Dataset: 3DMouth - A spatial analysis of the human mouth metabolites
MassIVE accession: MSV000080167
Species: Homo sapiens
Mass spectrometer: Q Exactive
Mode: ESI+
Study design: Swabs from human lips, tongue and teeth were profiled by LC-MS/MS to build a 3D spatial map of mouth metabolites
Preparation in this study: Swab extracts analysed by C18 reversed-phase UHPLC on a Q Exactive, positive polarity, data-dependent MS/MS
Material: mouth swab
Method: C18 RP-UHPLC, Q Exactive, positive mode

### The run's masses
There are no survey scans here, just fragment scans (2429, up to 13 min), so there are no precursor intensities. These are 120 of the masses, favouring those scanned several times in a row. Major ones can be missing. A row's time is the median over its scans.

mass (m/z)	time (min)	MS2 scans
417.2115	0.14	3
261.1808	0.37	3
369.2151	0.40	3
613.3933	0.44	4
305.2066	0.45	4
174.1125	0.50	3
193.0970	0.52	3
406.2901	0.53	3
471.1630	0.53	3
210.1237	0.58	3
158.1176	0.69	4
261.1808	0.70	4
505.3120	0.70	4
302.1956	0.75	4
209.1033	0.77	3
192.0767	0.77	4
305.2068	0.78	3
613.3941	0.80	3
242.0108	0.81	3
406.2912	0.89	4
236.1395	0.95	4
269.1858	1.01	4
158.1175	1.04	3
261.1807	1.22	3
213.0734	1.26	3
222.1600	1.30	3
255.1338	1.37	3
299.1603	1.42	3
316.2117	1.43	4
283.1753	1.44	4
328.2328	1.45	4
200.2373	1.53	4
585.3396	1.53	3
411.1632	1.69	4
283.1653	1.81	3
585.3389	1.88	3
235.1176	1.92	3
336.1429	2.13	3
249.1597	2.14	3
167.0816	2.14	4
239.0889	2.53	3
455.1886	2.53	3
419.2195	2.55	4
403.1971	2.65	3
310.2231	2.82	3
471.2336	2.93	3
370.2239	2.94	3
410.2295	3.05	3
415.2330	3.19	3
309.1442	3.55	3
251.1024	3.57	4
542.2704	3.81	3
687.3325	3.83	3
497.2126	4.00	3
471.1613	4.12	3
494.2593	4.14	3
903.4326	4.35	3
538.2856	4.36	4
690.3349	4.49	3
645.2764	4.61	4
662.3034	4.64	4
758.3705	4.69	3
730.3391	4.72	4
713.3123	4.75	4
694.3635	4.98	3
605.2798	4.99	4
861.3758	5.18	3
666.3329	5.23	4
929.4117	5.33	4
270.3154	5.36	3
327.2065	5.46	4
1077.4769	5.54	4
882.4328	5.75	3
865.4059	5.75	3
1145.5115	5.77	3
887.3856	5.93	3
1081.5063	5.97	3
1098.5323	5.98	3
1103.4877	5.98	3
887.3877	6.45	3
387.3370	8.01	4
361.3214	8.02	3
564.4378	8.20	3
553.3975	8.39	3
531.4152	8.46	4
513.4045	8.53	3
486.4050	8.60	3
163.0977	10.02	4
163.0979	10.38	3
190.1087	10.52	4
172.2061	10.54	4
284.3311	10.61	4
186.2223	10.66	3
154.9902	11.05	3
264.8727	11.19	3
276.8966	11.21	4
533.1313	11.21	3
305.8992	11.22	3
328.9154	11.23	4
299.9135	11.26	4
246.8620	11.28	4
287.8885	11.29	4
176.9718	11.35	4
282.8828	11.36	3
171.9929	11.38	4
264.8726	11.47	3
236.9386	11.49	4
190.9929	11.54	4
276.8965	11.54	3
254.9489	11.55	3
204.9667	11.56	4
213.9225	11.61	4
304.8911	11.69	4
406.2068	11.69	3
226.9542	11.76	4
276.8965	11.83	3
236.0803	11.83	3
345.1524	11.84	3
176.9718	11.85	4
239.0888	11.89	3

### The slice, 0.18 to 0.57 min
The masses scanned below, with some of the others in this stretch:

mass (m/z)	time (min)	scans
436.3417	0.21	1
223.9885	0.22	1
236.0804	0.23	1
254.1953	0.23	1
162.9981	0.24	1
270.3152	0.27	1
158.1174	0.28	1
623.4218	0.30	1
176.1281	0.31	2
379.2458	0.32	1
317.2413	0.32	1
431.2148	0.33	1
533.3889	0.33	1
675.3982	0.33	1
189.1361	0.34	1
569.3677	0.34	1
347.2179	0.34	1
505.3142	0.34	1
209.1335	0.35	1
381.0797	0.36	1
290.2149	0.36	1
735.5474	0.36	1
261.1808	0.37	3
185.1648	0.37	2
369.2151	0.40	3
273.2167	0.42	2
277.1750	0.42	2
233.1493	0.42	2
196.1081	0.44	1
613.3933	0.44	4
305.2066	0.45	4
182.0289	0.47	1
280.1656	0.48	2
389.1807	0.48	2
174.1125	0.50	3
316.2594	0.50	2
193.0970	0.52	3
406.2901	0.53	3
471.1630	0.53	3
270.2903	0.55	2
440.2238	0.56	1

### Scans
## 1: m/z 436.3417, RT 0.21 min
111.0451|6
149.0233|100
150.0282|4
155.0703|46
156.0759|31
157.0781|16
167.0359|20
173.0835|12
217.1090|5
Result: Ion C26H46NO4+, likely [M+NH4]+ of C26H42O4; structure open. (p = 0.78). Class: Benzene and substituted derivatives. A better scan would help confirm this.
Fragment ions:
111.0451 = C6H7O2+
149.0233 = C8H5O3+
Structure candidates for C26H42O4 [M+NH4]+, most likely first:
7% Dinonyl phthalate, CCCCCCCCCOC(=O)c1ccccc1C(=O)OCCCCCCCCC
3% dinonan-2-yl benzene-1,3-dicarboxylate, CCCCCCCC(C)OC(=O)c1cccc(C(=O)OC(C)CCCCCCC)c1
90% none of these

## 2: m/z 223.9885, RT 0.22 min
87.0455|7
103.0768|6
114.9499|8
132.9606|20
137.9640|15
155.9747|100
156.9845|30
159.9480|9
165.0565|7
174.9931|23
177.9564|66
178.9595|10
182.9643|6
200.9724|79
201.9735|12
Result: Reads as inorganic or metal-containing ion. (p = 0.80)

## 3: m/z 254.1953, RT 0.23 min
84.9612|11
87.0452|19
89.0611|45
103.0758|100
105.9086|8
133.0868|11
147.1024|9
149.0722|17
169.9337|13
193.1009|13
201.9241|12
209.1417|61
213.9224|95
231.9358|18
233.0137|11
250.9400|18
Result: No confident match or formula.

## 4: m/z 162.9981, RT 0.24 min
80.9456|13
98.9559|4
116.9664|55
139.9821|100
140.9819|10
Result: Reads as inorganic or metal-containing ion. (p = 0.80)

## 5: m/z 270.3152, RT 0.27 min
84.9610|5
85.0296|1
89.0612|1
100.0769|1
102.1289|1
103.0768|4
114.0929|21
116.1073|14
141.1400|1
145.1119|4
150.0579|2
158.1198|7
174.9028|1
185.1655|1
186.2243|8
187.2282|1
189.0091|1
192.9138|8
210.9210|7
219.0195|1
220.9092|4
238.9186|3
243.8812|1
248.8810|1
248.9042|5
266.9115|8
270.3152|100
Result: Ion formula probably C18H40N+. A better scan would help confirm this.

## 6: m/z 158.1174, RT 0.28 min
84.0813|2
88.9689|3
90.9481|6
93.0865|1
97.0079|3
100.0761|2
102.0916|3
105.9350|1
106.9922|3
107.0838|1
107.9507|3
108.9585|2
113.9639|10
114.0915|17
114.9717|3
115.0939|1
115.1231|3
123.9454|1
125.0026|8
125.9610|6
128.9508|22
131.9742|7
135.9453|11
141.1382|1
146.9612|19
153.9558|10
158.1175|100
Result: Composition C8H16NO2+; not identified further. A better scan would help confirm this.

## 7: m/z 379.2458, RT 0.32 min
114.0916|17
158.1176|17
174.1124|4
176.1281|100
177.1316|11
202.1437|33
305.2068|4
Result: Candidate ion formulas, none certain: C17H35N2O7+ 0.10.

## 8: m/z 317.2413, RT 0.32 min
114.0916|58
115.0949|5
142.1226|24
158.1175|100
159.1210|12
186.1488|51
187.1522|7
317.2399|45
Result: Candidate ion formulas, none certain: C16H33N2O4+ 0.22.

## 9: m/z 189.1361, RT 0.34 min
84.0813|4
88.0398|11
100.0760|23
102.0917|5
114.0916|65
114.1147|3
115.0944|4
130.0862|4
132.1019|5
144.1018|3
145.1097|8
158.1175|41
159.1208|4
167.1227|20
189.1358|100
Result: Ion formula probably C7H17N4O2+. The call may need more than this one scan. (p = 0.72).
Fragment ions:
84.0813 = C5H10N+ (C2H7N3O2 lost)
88.0398 = C3H6NO2+ (C4H11N3 lost)
100.0760 = C5H10NO+ (C2H7N3O lost)
102.0917 = C5H12NO+ (C2H5N3O lost)
114.0916 = C6H12NO+ (CH5N3O lost)
130.0862 = C6H12NO2+ (CH5N3 lost)
132.1019 = C6H14NO2+ (CH3N3 lost)
145.1097 = C5H13N4O+ (C2H4O lost)
189.1358 = C7H17N4O2+ (precursor)

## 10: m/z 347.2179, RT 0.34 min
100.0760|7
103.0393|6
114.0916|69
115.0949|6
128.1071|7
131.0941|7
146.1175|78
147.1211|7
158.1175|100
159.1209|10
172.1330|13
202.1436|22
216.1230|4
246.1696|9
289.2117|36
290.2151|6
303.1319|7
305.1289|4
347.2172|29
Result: Low-mass fragments fit 103.0393 C4H7O3+. Candidate ion formulas, none certain: C16H31N2O6+ 0.44.

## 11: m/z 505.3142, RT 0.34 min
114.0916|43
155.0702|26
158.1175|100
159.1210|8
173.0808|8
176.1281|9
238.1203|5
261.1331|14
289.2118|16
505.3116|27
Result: Ion formula probably C24H45N2O9+. (p = 0.50).
Fragment ions:
114.0916 = C6H12NO+
158.1175 = C8H16NO2+
176.1281 = C8H18NO3+
261.1331 = C12H21O6+
289.2118 = C14H29N2O4+
505.3116 = C24H45N2O9+ (precursor)

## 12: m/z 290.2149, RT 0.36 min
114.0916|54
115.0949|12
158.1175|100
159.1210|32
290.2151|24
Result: Ion C14H29N2O4+, likely [M+H]+ of C14H28N2O4; structure open. What was isolated is the M+1 isotope of that ion. (p = 0.76)

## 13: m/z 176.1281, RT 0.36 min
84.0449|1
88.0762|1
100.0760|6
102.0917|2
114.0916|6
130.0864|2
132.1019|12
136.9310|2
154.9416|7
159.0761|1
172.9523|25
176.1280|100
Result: Ion C8H18NO3+, likely [M+H]+ of C8H17NO3; structure open.

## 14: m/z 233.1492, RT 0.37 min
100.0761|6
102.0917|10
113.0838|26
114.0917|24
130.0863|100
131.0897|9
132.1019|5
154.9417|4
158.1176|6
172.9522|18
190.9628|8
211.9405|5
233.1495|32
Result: Ion C10H21N2O4+, likely [M+H]+ of C10H20N2O4; structure open. (p = 0.86).
Fragment ions:
100.0761 = C5H10NO+ (C5H11NO3 lost)
102.0917 = C5H12NO+ (C5H9NO3 lost)
114.0917 = C6H12NO+ (C4H9NO3 lost)
130.0863 = C6H12NO2+ (C4H9NO2 lost)
132.1019 = C6H14NO2+ (C4H7NO2 lost)
158.1176 = C8H16NO2+ (C2H5NO2 lost)
233.1495 = C10H21N2O4+ (precursor)
Structure candidates for C10H20N2O4 [M+H]+, most likely first:
12% [O-][N+]1(CC[N+]2([O-])CCOCC2)CCOCC1 (in silico)
88% none of these

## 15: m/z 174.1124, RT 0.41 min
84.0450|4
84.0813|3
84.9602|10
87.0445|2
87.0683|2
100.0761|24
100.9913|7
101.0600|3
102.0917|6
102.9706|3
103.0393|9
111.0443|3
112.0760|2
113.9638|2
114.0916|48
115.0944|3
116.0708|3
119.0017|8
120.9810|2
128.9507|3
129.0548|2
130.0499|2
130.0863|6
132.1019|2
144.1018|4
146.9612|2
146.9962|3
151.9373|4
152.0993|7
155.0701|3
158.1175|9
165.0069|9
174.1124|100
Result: Ion C8H16NO3+, likely [M+H]+ of C8H15NO3; structure open. (p = 0.82).
Fragment ions:
84.0450 = C4H6NO+ (C4H10O2 lost)
84.0813 = C5H10N+ (C3H6O3 lost)
87.0445 = C4H7O2+ (C4H9NO lost)
100.0761 = C5H10NO+ (C3H6O2 lost)
101.0600 = C5H9O2+ (C3H7NO lost)
102.0917 = C5H12NO+ (C3H4O2 lost)
103.0393 = C4H7O3+ (C4H9N lost)
111.0443 = C6H7O2+
112.0760 = C6H10NO+ (C2H6O2 lost)
114.0916 = C6H12NO+ (C2H4O2 lost)
116.0708 = C5H10NO2+ (C3H6O lost)
129.0548 = C6H9O3+ (C2H7N lost)
130.0499 = C5H8NO3+ (C3H8 lost)
130.0863 = C6H12NO2+ (C2H4O lost)
132.1019 = C6H14NO2+ (C2H2O lost)
144.1018 = C7H14NO2+ (CH2O lost)
174.1124 = C8H16NO3+ (precursor)

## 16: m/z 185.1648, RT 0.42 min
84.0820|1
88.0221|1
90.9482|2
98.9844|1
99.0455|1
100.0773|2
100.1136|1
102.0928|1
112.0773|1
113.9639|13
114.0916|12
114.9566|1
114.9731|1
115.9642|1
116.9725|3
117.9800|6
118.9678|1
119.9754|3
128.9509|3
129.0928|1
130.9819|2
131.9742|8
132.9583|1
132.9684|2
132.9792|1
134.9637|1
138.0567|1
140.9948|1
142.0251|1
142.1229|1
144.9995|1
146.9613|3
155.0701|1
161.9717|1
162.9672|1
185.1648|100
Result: Ion formula probably C10H21N2O+.

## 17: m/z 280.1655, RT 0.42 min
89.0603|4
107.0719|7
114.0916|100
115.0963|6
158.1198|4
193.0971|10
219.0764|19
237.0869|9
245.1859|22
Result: Ion formula probably C14H22N3O3+. A better scan would help confirm this. (p = 0.77).
Fragment ions:
114.0916 = C6H12NO+ (C8H10N2O2 lost)
193.0971 = C10H13N2O2+ (C4H9NO lost)

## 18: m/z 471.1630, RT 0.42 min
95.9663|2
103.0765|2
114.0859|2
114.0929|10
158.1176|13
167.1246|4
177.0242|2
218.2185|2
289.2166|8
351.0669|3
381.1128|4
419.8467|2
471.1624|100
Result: Ion formula probably C20H32KO10+. This ion alone may not settle the call.

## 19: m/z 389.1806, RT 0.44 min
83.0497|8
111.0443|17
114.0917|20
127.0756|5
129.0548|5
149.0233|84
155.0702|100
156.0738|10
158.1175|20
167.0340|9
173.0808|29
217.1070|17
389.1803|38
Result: Ion formula probably C18H29O9+. A better scan would help confirm this. (p = 0.70).
Fragment ions:
83.0497 = C5H7O+
111.0443 = C6H7O2+
127.0756 = C7H11O2+
129.0548 = C6H9O3+
149.0233 = C8H5O3+
167.0340 = C8H7O4+
217.1070 = C10H17O5+ (C8H12O4 lost)
389.1803 = C18H29O9+ (precursor)
Structure candidates, most likely first:
17% 1,4,7,14,17-pentaoxacyclotricosane-8,13,18,23-tetrone, O=C1CCCCC(=O)OCCOC(=O)CCCCC(=O)OCCOCCO1 as [M+H]+
3% O=C(O)CCCCC(=O)OCCOCCOCCOC(=O)CCCCC(=O)O as [M+H-H2O]+
80% none of these

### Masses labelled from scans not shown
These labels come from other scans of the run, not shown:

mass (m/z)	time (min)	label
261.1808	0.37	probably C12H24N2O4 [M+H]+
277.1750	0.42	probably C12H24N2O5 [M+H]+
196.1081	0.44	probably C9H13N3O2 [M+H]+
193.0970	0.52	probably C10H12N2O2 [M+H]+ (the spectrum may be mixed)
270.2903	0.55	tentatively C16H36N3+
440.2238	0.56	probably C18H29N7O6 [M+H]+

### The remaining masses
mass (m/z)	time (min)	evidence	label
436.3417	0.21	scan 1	probably C26H42O4 [M+NH4]+
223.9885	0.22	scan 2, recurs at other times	probably an inorganic or metal-containing ion (perhaps background, or a peak's tail)
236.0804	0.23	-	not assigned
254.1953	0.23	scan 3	not assigned
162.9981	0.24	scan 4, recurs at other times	probably an inorganic or metal-containing ion (perhaps background, or a peak's tail)
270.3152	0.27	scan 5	tentatively C18H40N+
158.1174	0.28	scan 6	probably C8H16NO2+
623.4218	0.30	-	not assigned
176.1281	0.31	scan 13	probably C8H17NO3 [M+H]+
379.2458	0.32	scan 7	not assigned
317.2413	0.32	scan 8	not assigned
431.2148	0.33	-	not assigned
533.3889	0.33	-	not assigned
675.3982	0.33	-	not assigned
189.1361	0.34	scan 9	tentatively C7H17N4O2+
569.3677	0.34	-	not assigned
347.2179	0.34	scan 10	not assigned
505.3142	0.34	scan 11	tentatively C24H45N2O9+
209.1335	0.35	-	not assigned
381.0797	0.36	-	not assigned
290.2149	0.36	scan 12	perhaps an isotope peak of C14H29N2O4+
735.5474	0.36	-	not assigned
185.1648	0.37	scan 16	tentatively C10H21N2O+
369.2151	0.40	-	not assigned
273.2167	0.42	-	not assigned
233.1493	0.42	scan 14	probably C10H20N2O4 [M+H]+
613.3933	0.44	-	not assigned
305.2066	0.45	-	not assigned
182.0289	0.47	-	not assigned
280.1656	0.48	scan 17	tentatively C14H22N3O3+
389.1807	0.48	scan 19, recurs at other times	tentatively C18H29O9+ (perhaps background, or a peak's tail)
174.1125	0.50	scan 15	probably C8H15NO3 [M+H]+
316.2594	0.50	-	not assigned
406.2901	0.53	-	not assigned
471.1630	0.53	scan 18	tentatively C20H32KO10+